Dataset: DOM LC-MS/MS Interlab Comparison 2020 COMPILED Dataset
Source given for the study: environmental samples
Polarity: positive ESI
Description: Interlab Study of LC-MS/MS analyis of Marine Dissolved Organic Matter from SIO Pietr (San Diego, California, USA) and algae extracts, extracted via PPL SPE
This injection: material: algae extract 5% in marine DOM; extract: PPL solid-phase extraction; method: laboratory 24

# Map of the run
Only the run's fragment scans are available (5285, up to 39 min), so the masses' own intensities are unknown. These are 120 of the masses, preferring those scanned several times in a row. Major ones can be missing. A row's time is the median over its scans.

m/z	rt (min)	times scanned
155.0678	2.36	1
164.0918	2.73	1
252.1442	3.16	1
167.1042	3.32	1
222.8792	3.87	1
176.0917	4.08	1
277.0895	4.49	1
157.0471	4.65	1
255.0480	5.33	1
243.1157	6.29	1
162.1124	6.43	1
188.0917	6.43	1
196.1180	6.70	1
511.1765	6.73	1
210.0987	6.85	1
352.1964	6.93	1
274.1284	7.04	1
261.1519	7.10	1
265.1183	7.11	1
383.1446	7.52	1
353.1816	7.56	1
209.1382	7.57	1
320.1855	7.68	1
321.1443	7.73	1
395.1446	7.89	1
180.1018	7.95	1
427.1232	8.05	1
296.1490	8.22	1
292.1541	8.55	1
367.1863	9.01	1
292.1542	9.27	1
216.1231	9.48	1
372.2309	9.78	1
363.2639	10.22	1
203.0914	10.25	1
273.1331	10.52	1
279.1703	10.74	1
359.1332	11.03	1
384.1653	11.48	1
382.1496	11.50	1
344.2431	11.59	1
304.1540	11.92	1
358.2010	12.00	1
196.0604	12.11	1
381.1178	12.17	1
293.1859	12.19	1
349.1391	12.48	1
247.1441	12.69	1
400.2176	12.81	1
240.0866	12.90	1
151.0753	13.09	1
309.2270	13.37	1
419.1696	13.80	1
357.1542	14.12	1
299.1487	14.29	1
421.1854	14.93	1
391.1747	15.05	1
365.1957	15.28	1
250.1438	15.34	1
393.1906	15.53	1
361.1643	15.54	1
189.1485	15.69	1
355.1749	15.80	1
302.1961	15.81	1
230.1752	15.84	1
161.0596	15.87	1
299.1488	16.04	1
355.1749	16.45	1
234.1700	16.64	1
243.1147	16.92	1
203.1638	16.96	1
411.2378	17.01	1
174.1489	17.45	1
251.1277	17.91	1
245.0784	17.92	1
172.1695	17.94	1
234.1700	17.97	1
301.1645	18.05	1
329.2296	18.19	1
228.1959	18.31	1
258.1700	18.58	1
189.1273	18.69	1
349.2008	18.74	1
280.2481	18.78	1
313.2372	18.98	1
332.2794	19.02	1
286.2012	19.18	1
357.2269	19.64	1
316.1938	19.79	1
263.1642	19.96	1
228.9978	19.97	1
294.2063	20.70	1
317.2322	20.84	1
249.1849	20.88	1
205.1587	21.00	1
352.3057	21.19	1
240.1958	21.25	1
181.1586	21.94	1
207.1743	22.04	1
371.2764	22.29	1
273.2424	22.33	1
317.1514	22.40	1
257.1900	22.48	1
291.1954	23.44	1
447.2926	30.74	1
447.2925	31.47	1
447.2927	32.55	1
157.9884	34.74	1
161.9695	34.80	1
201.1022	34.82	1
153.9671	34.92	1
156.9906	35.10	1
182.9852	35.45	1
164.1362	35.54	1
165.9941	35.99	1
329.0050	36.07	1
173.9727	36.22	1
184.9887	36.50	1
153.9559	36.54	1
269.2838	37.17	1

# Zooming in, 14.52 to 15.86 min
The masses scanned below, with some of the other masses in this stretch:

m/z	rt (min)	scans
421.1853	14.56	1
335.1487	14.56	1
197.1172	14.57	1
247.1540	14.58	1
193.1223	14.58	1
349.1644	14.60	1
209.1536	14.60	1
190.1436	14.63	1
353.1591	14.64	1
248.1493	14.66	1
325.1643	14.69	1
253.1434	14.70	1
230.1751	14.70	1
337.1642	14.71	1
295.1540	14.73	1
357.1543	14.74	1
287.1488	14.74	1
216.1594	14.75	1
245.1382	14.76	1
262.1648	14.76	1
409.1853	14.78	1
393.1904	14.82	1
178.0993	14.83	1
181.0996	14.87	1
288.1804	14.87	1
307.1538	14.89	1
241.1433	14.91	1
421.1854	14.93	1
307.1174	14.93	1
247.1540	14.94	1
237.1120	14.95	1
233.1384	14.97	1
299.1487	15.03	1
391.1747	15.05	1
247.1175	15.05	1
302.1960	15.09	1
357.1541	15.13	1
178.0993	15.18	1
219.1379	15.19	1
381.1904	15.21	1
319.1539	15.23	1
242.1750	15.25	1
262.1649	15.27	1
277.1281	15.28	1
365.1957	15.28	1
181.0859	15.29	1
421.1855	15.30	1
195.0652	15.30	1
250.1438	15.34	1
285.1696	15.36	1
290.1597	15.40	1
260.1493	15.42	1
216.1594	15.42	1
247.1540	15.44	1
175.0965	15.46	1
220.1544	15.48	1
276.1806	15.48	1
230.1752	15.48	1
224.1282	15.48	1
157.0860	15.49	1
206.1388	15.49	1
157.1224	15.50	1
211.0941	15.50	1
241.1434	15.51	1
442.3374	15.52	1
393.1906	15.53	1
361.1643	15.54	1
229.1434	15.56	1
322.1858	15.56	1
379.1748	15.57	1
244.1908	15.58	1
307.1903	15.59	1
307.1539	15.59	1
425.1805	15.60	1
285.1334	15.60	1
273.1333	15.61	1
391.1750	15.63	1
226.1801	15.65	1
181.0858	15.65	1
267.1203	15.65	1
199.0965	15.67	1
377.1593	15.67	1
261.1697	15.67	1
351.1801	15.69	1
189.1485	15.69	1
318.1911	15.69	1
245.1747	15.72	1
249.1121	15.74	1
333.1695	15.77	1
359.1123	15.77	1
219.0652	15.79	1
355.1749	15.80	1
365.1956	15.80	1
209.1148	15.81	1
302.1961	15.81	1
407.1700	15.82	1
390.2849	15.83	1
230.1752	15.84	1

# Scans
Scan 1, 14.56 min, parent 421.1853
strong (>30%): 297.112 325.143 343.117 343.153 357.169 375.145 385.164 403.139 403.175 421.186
Likely formula C22H28O8 ([M+H]+, ion C22H29O8+).
Peaks:
421.186 precursor
403.175 C22H27O7+ (loss of H2O)
385.164 C22H25O6+ (loss of 2 H2O)
375.145 C20H23O7+ (loss of C2H6O)
357.169 C21H25O5+ (loss of CH2O2 + H2O)
343.153 C20H23O5+ (loss of C2H6O3)
343.117 C19H19O6+
325.143 C20H21O4+

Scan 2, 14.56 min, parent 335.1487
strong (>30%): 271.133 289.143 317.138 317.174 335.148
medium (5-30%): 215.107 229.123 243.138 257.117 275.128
The ion is C18H23O6+.
Peaks:
335.148 precursor
317.138 C18H21O5+ (loss of H2O)
289.143 C17H21O4+ (loss of CH2O2)
275.128 C16H19O4+ (loss of C2H4O2)
271.133 C17H19O3+ (loss of CH2O2 + H2O)
257.117 C16H17O3+ (loss of C2H6O3)
243.138 C16H19O2+ (loss of C2H4O4)
229.123 C15H17O2+
215.107 C14H15O2+

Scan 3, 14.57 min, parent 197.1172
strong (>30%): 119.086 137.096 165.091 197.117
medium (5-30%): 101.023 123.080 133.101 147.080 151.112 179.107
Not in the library, but it fragments like Methyl jasmonate (CCC=CCC1C(=O)CCC1CC(=O)OC) offset by -28.0313 = -C2H4. That gives C11H16O3 ([M+H]+). The formula is firmer than the structure.
Peaks:
197.117 precursor
179.107 C11H15O2+ (loss of H2O)
165.091 C10H13O2+ (loss of CH4O)
151.112 C10H15O+ (loss of CH2O2)
147.080 C10H11O+
137.096 C9H13O+ (loss of C2H4O2)
133.101 C10H13+ (loss of CH2O2 + H2O)
123.080 C8H11O+ (loss of C3H6O2)
119.086 C9H11+ (loss of C2H6O3)

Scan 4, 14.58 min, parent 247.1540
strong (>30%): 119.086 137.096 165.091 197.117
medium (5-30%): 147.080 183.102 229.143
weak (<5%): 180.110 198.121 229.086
Likely formula C12H22O5 ([M+H]+, ion C12H23O5+).
Peaks:
229.143 C12H21O4+ (loss of H2O)
197.117 C11H17O3+
183.102 C10H15O3+
165.091 C10H13O2+
147.080 C10H11O+
137.096 C9H13O+
119.086 C9H11+

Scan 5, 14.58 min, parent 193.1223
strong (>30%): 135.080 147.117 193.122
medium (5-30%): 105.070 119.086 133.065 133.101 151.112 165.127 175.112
The ion is C12H17O2+.
Peaks:
193.122 precursor
175.112 C12H15O+ (loss of H2O)
165.127 C11H17O+ (loss of CO)
151.112 C10H15O+ (loss of C2H2O)
147.117 C11H15+ (loss of CH2O2)
135.080 C9H11O+ (loss of C3H6O)
133.101 C10H13+ (loss of C2H4O2)
133.065 C9H9O+ (loss of C3H8O)
119.086 C9H11+ (loss of C3H6O2)
105.070 C8H9+ (loss of C4H8O2)

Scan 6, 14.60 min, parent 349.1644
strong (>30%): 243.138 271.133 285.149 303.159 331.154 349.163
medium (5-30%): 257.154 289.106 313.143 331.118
Likely formula C19H24O6 ([M+H]+, ion C19H25O6+).
Peaks:
349.163 precursor
331.154 C19H23O5+ (loss of H2O)
313.143 C19H21O4+ (loss of 2 H2O)
303.159 C18H23O4+ (loss of CH2O2)
289.106 C16H17O5+ (loss of C3H8O)
285.149 C18H21O3+ (loss of CH2O2 + H2O)
271.133 C17H19O3+ (loss of C2H6O3)
257.154 C17H21O2+ (loss of C2H4O4)
243.138 C16H19O2+

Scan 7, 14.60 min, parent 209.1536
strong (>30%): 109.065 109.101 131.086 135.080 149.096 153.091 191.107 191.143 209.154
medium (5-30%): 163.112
The ion is C13H21O2+.
Peaks:
209.154 precursor
191.143 C13H19O+ (loss of H2O)
163.112 C11H15O+ (loss of C2H6O)
153.091 C9H13O2+ (loss of C4H8)
149.096 C10H13O+ (loss of C3H8O)
135.080 C9H11O+ (loss of C4H10O)
131.086 C10H11+
109.101 C8H13+
109.065 C7H9O+

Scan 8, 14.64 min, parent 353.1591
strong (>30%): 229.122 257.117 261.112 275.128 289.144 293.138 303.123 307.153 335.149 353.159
Likely formula C18H24O7 ([M+H]+, ion C18H25O7+).
Peaks:
353.159 precursor
335.149 C18H23O6+ (loss of H2O)
307.153 C17H23O5+ (loss of CH2O2)
303.123 C17H19O5+
293.138 C16H21O5+ (loss of C2H4O2)
289.144 C17H21O4+ (loss of CH2O2 + H2O)
275.128 C16H19O4+ (loss of C2H6O3)
261.112 C15H17O4+ (loss of C3H8O3)
257.117 C16H17O3+
229.122 C15H17O2+

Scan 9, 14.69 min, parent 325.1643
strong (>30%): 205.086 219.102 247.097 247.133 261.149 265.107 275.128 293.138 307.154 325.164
Likely formula C17H24O6 ([M+H]+, ion C17H25O6+).
Peaks:
325.164 precursor
307.154 C17H23O5+ (loss of H2O)
293.138 C16H21O5+ (loss of CH4O)
275.128 C16H19O4+
265.107 C14H17O5+ (loss of C3H8O)
261.149 C16H21O3+ (loss of CH2O2 + H2O)
247.133 C15H19O3+ (loss of C2H6O3)
247.097 C14H15O4+
219.102 C13H15O3+
205.086 C12H13O3+

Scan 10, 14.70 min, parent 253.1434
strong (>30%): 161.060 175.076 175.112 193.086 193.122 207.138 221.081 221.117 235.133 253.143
The ion is C14H21O4+.
Peaks:
253.143 precursor
235.133 C14H19O3+ (loss of H2O)
221.117 C13H17O3+ (loss of CH4O)
207.138 C13H19O2+ (loss of CH2O2)
193.122 C12H17O2+ (loss of C2H4O2)
193.086 C11H13O3+ (loss of C3H8O)
175.112 C12H15O+ (loss of C2H6O3)
175.076 C11H11O2+

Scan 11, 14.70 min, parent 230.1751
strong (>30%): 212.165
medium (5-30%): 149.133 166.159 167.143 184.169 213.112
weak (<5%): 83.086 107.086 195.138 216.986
Likely formula C12H23NO3 ([M+H]+, ion C12H24NO3+). Class: Fatty Acyls.
Peaks:
212.165 C12H22NO2+ (loss of H2O)
184.169 C11H22NO+ (loss of CH2O2)
167.143 C11H19O+ (loss of CH5NO2)
166.159 C11H20N+ (loss of CH2O2 + H2O)
149.133 C11H17+
Ranked candidates for C12H23NO3 [M+H]+:
12-amino-12-oxododecanoic acid, NC(=O)CCCCCCCCCCC(=O)O (in silico), p=21%
something else, p=79%

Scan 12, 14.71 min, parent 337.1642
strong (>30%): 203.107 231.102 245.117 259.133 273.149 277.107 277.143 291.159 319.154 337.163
Likely formula C18H24O6 ([M+H]+, ion C18H25O6+).
Peaks:
337.163 precursor
319.154 C18H23O5+ (loss of H2O)
291.159 C17H23O4+ (loss of CH2O2)
277.143 C16H21O4+ (loss of C2H4O2)
277.107 C15H17O5+ (loss of C3H8O)
273.149 C17H21O3+ (loss of CH2O2 + H2O)
259.133 C16H19O3+ (loss of C2H6O3)
245.117 C15H17O3+ (loss of C3H8O3)
231.102 C14H15O3+
203.107 C13H15O2+

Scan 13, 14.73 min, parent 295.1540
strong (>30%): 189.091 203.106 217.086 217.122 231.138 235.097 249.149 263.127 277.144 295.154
Likely formula C16H22O5 ([M+H]+, ion C16H23O5+).
Peaks:
295.154 precursor
277.144 C16H21O4+ (loss of H2O)
263.127 C15H19O4+ (loss of CH4O)
249.149 C15H21O3+ (loss of CH2O2)
235.097 C13H15O4+ (loss of C3H8O)
231.138 C15H19O2+ (loss of CH2O2 + H2O)
217.122 C14H17O2+ (loss of C2H6O3)
217.086 C13H13O3+
203.106 C13H15O2+ (loss of C3H8O3)
189.091 C12H13O2+

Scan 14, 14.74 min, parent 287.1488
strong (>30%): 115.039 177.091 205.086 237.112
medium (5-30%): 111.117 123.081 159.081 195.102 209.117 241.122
Likely formula C14H22O6 ([M+H]+, ion C14H23O6+).
Peaks:
237.112 C13H17O4+
209.117 C12H17O3+ (loss of C2H6O3)
205.086 C12H13O3+
195.102 C11H15O3+ (loss of C3H8O3)
177.091 C11H13O2+
159.081 C11H11O+
123.081 C8H11O+
115.039 C5H7O3+
111.117 C8H15+

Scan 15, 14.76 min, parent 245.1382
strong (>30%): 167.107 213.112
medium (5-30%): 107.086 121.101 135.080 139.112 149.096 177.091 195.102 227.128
Likely formula C12H20O5 ([M+H]+, ion C12H21O5+).
Peaks:
227.128 C12H19O4+ (loss of H2O)
213.112 C11H17O4+ (loss of CH4O)
195.102 C11H15O3+
177.091 C11H13O2+
167.107 C10H15O2+ (loss of C2H6O3)
149.096 C10H13O+
139.112 C9H15O+
135.080 C9H11O+
121.101 C9H13+
107.086 C8H11+

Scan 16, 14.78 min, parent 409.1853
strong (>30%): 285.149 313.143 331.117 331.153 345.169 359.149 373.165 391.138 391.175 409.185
Likely formula C21H28O8 ([M+H]+, ion C21H29O8+).
Peaks:
409.185 precursor
391.175 C21H27O7+ (loss of H2O)
373.165 C21H25O6+ (loss of 2 H2O)
359.149 C20H23O6+
345.169 C20H25O5+ (loss of CH2O2 + H2O)
331.153 C19H23O5+ (loss of C2H6O3)
331.117 C18H19O6+
313.143 C19H21O4+
285.149 C18H21O3+

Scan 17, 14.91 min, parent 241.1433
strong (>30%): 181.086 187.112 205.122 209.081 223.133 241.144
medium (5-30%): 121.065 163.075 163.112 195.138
Likely formula C13H20O4 ([M+H]+, ion C13H21O4+).
Peaks:
241.144 precursor
223.133 C13H19O3+ (loss of H2O)
205.122 C13H17O2+ (loss of 2 H2O)
195.138 C12H19O2+ (loss of CH2O2)
187.112 C13H15O+ (loss of 3 H2O)
181.086 C10H13O3+ (loss of C3H8O)
163.112 C11H15O+ (loss of C2H6O3)
163.075 C10H11O2+
121.065 C8H9O+

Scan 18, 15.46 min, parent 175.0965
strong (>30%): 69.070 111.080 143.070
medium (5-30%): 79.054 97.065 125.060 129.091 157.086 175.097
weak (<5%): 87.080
The ion is C8H15O4+.
Peaks:
175.097 precursor
157.086 C8H13O3+ (loss of H2O)
143.070 C7H11O3+ (loss of CH4O)
129.091 C7H13O2+ (loss of CH2O2)
125.060 C7H9O2+
111.080 C7H11O+ (loss of CH2O2 + H2O)
97.065 C6H9O+ (loss of C2H6O3)
87.080 C5H11O+ (loss of C3H4O3)
79.054 C6H7+
69.070 C5H9+

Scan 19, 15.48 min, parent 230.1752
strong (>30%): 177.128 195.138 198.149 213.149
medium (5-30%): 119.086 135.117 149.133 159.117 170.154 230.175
The ion is C12H24NO3+.
Peaks:
230.175 precursor
213.149 C12H21O3+ (loss of NH3)
198.149 C11H20NO2+ (loss of CH4O)
195.138 C12H19O2+ (loss of H2O + NH3)
177.128 C12H17O+ (loss of 2 H2O + NH3)
170.154 C10H20NO+ (loss of C2H4O2)
159.117 C12H15+
149.133 C11H17+
135.117 C10H15+
119.086 C9H11+

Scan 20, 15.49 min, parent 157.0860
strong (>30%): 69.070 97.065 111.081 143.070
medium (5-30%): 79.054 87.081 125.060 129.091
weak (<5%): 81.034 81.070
The ion is C8H13O3+.
Peaks:
143.070 C7H11O3+ (loss of CH2)
129.091 C7H13O2+ (loss of CO)
125.060 C7H9O2+ (loss of CH4O)
111.081 C7H11O+ (loss of CH2O2)
97.065 C6H9O+ (loss of C2H4O2)
87.081 C5H11O+ (loss of C3H2O2)
81.034 C5H5O+ (loss of C3H8O2)
79.054 C6H7+ (loss of C2H6O3)
69.070 C5H9+ (loss of C3H4O3)

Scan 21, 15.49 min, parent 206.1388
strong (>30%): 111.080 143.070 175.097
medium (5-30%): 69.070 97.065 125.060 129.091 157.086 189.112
The ion is C9H20NO4+.
Peaks:
189.112 C9H17O4+ (loss of NH3)
175.097 C8H15O4+ (loss of CH5N)
157.086 C8H13O3+
143.070 C7H11O3+
129.091 C7H13O2+ (loss of C2H7NO2)
125.060 C7H9O2+
111.080 C7H11O+
97.065 C6H9O+
69.070 C5H9+

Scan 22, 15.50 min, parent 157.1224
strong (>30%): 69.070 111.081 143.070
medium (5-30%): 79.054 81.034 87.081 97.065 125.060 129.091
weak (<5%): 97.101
Likely formula C9H16O2 ([M+H]+, ion C9H17O2+).
Peaks:
129.091 C7H13O2+ (loss of C2H4)
111.081 C7H11O+ (loss of C2H6O)
97.065 C6H9O+ (loss of C3H8O)
87.081 C5H11O+ (loss of C4H6O)
81.034 C5H5O+
79.054 C6H7+
69.070 C5H9+ (loss of C4H8O2)

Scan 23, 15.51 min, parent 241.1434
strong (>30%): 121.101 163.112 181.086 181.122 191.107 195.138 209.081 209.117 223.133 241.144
The ion is C13H21O4+.
Peaks:
241.144 precursor
223.133 C13H19O3+ (loss of H2O)
209.117 C12H17O3+ (loss of CH4O)
195.138 C12H19O2+ (loss of CH2O2)
191.107 C12H15O2+
181.122 C11H17O2+ (loss of C2H4O2)
181.086 C10H13O3+ (loss of C3H8O)
163.112 C11H15O+ (loss of C2H6O3)
121.101 C9H13+

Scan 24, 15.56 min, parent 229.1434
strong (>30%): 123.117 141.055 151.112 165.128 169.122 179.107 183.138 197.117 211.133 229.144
The ion is C12H21O4+. Another ion of the same compound would help confirm this.
Peaks:
229.144 precursor
211.133 C12H19O3+ (loss of H2O)
197.117 C11H17O3+ (loss of CH4O)
183.138 C11H19O2+ (loss of CH2O2)
179.107 C11H15O2+
169.122 C10H17O2+ (loss of C2H4O2)
165.128 C11H17O+ (loss of CH2O2 + H2O)
151.112 C10H15O+ (loss of C2H6O3)
141.055 C7H9O3+ (loss of C5H12O)
123.117 C9H15+

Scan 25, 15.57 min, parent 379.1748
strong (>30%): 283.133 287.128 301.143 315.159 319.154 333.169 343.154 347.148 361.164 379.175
Likely formula C20H26O7 ([M+H]+, ion C20H27O7+).
Peaks:
379.175 precursor
361.164 C20H25O6+ (loss of H2O)
347.148 C19H23O6+ (loss of CH4O)
343.154 C20H23O5+ (loss of 2 H2O)
333.169 C19H25O5+ (loss of CH2O2)
319.154 C18H23O5+ (loss of C2H4O2)
315.159 C19H23O4+ (loss of CH2O2 + H2O)
301.143 C18H21O4+ (loss of C2H6O3)
287.128 C17H19O4+ (loss of C3H8O3)
283.133 C18H19O3+

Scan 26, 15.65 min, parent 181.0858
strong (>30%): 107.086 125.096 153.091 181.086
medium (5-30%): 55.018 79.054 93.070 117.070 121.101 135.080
The ion is C10H13O3+.
Peaks:
181.086 precursor
153.091 C9H13O2+ (loss of CO)
135.080 C9H11O+ (loss of CH2O2)
125.096 C8H13O+ (loss of C2O2)
117.070 C9H9+ (loss of CH2O2 + H2O)
107.086 C8H11+ (loss of C2H2O3)
93.070 C7H9+ (loss of C3H4O3)
79.054 C6H7+
55.018 C3H3O+

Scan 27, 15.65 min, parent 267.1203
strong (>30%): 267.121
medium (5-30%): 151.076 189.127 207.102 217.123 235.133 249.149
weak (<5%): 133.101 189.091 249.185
Ion formula probably C12H20NaO5+.

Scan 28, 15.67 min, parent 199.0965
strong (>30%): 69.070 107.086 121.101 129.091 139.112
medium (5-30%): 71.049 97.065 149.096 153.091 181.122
The ion is C10H15O4+.
Peaks:
153.091 C9H13O2+ (loss of CH2O2)
129.091 C7H13O2+ (loss of C3H2O2)
121.101 C9H13+ (loss of CH2O4)
107.086 C8H11+ (loss of C2H4O4)
97.065 C6H9O+
71.049 C4H7O+
69.070 C5H9+

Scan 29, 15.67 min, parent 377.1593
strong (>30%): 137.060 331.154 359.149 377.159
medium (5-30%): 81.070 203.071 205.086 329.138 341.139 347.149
The ion is C20H25O7+.
Peaks:
377.159 precursor
359.149 C20H23O6+ (loss of H2O)
347.149 C19H23O6+ (loss of CH2O)
341.139 C20H21O5+ (loss of 2 H2O)
331.154 C19H23O5+ (loss of CH2O2)
329.138 C19H21O5+ (loss of CH4O2)
205.086 C12H13O3+
203.071 C12H11O3+
137.060 C8H9O2+
81.070 C6H9+

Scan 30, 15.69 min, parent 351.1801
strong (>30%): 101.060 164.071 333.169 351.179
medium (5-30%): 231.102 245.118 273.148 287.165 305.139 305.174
The ion is C19H27O6+.
Peaks:
351.179 precursor
333.169 C19H25O5+ (loss of H2O)
305.174 C18H25O4+ (loss of CH2O2)
305.139 C17H21O5+ (loss of C2H6O)
287.165 C18H23O3+ (loss of CH2O2 + H2O)
273.148 C17H21O3+ (loss of C2H6O3)
245.118 C15H17O3+
231.102 C14H15O3+
101.060 C5H9O2+

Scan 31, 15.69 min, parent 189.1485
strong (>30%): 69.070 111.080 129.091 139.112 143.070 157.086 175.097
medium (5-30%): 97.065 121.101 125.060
Likely formula C10H20O3 ([M+H]+, ion C10H21O3+).
Peaks:
139.112 C9H15O+
129.091 C7H13O2+ (loss of C3H8O)
121.101 C9H13+
111.080 C7H11O+
97.065 C6H9O+
69.070 C5H9+

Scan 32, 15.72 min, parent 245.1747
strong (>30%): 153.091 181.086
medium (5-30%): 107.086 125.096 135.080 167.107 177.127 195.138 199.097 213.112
Likely formula C13H24O4 ([M+H]+, ion C13H25O4+). Some main peaks are unassigned, so the spectrum may be mixed.

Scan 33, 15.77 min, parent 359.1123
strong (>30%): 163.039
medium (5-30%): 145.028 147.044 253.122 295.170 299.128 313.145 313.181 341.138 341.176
Ion formula probably C19H19O7+.
Peaks:
253.122 C17H17O2+
163.039 C9H7O3+
147.044 C9H7O2+
145.028 C9H5O2+

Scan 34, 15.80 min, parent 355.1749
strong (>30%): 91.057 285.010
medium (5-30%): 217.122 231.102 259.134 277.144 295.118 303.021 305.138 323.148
Ion formula probably C18H27O7+. Another ion of the same compound would help confirm this.
Peaks:
323.148 C17H23O6+ (loss of CH4O)
305.138 C17H21O5+
295.118 C15H19O6+ (loss of C3H8O)
277.144 C16H21O4+ (loss of C2H6O3)
259.134 C16H19O3+
217.122 C14H17O2+

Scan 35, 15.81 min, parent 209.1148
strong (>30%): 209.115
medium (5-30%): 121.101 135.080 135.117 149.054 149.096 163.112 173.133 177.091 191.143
Likely formula C10H18O3 ([M+Na]+, ion C10H18NaO3+).
Peaks:
209.115 precursor
149.096 C10H13O+
135.117 C10H15+
135.080 C9H11O+
121.101 C9H13+

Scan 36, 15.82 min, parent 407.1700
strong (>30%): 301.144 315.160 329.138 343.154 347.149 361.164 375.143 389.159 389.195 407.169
Likely formula C21H26O8 ([M+H]+, ion C21H27O8+).
Peaks:
407.169 precursor
389.159 C21H25O7+ (loss of H2O)
361.164 C20H25O6+ (loss of CH2O2)
347.149 C19H23O6+ (loss of C2H4O2)
343.154 C20H23O5+ (loss of CH2O2 + H2O)
329.138 C19H21O5+ (loss of C2H6O3)
315.160 C19H23O4+ (loss of C2H4O4)
301.144 C18H21O4+

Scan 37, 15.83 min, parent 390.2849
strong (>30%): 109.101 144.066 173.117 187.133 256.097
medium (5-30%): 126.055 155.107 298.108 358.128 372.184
Ion formula probably C20H40NO6+.
Peaks:
187.133 C10H19O3+
173.117 C9H17O3+
155.107 C9H15O2+
109.101 C8H13+

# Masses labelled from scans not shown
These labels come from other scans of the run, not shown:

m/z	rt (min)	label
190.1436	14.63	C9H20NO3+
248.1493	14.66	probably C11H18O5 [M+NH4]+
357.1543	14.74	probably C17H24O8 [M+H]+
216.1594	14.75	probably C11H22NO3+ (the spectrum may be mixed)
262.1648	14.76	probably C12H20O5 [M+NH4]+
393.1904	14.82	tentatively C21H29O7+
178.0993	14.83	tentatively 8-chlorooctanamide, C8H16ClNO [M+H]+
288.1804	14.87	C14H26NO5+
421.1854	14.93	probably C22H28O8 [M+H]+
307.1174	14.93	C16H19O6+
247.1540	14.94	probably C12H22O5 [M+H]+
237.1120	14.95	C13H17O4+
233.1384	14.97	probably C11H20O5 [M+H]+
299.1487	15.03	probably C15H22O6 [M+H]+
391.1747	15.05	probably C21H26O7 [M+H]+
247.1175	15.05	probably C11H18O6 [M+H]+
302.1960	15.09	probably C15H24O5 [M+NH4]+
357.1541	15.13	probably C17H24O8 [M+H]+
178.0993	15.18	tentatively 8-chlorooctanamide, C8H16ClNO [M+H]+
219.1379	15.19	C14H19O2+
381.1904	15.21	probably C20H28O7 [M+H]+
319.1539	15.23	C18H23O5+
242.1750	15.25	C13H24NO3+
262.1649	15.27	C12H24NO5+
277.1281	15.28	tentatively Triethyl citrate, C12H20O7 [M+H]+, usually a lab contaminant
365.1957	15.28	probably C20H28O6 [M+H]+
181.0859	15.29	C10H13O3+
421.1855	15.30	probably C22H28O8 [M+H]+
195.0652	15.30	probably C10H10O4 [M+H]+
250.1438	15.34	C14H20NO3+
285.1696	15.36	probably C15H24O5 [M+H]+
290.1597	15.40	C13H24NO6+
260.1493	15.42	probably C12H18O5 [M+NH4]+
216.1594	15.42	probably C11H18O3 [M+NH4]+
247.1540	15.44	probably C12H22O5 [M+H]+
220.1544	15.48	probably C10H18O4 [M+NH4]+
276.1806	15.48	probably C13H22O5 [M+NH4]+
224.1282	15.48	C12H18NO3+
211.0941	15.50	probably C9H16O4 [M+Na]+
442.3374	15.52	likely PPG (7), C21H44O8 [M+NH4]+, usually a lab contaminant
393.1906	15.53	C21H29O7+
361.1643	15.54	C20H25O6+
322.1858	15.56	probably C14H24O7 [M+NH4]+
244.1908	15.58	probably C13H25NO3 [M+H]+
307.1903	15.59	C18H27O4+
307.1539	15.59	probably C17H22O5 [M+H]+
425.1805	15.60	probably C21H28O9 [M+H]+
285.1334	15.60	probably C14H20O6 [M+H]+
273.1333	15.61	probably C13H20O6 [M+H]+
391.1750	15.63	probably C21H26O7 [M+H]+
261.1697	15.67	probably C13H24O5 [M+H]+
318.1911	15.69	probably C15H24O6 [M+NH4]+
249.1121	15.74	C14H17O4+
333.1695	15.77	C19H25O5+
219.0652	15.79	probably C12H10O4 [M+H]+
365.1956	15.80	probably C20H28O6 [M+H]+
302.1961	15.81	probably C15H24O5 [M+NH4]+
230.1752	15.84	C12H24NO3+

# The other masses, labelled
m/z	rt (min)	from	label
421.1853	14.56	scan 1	probably C22H28O8 [M+H]+
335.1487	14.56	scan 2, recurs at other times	C18H23O6+ (perhaps background, or a peak's tail)
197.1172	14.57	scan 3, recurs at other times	probably C11H16O3 [M+H]+ (perhaps background, or a peak's tail)
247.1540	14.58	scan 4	probably C12H22O5 [M+H]+
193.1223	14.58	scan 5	C12H17O2+
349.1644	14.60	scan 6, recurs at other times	probably C19H24O6 [M+H]+ (perhaps background, or a peak's tail)
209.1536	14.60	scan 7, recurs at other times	C13H21O2+ (perhaps background, or a peak's tail)
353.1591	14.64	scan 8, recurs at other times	probably C18H24O7 [M+H]+ (perhaps background, or a peak's tail)
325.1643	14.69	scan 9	probably C17H24O6 [M+H]+
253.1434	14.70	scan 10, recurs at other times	C14H21O4+ (perhaps background, or a peak's tail)
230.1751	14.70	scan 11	probably C12H23NO3 [M+H]+
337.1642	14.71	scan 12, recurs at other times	probably C18H24O6 [M+H]+ (perhaps background, or a peak's tail)
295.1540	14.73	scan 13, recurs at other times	probably C16H22O5 [M+H]+ (perhaps background, or a peak's tail)
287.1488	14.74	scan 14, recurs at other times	probably C14H22O6 [M+H]+ (perhaps background, or a peak's tail)
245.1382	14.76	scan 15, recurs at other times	probably C12H20O5 [M+H]+ (perhaps background, or a peak's tail)
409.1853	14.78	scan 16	probably C21H28O8 [M+H]+
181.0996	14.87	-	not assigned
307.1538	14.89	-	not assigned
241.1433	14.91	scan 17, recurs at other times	probably C13H20O4 [M+H]+ (perhaps background, or a peak's tail)
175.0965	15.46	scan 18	C8H15O4+
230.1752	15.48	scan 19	C12H24NO3+
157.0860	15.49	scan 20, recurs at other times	C8H13O3+ (perhaps background, or a peak's tail)
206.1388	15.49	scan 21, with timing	probably [M+NH4]+ of the molecule that gives 211.0941 (C9H16O4)
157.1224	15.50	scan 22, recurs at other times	probably C9H16O2 [M+H]+ (perhaps background, or a peak's tail)
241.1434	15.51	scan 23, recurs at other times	C13H21O4+ (perhaps background, or a peak's tail)
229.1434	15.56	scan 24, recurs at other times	probably C12H21O4+ (perhaps background, or a peak's tail)
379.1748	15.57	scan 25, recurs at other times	probably C20H26O7 [M+H]+ (perhaps background, or a peak's tail)
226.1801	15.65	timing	probably [M+H-H2O]+ of the molecule that gives 244.1908 (C13H25NO3)
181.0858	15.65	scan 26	C10H13O3+
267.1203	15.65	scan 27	tentatively C12H20NaO5+
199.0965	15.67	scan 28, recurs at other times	C10H15O4+ (perhaps background, or a peak's tail)
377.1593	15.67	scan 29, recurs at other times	C20H25O7+ (perhaps background, or a peak's tail)
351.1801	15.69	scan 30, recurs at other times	C19H27O6+ (perhaps background, or a peak's tail)
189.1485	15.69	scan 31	probably C10H20O3 [M+H]+
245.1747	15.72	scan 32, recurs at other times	probably C13H24O4 [M+H]+ (the spectrum may be mixed) (perhaps background, or a peak's tail)
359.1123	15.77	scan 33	tentatively C19H19O7+
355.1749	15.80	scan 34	tentatively C18H27O7+
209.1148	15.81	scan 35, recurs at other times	probably C10H18O3 [M+Na]+ (perhaps background, or a peak's tail)
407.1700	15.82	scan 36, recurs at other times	probably C21H26O8 [M+H]+ (perhaps background, or a peak's tail)
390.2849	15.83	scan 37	tentatively C20H40NO6+

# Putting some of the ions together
- At 15.50 min, 2 masses probably come from one molecule, C9H16O4: 211.0941 [M+Na]+ and 206.1388 [M+NH4]+.
- At 15.58 min, 2 masses probably come from one molecule, C13H25NO3: 244.1908 [M+H]+ and 226.1801 [M+H-H2O]+.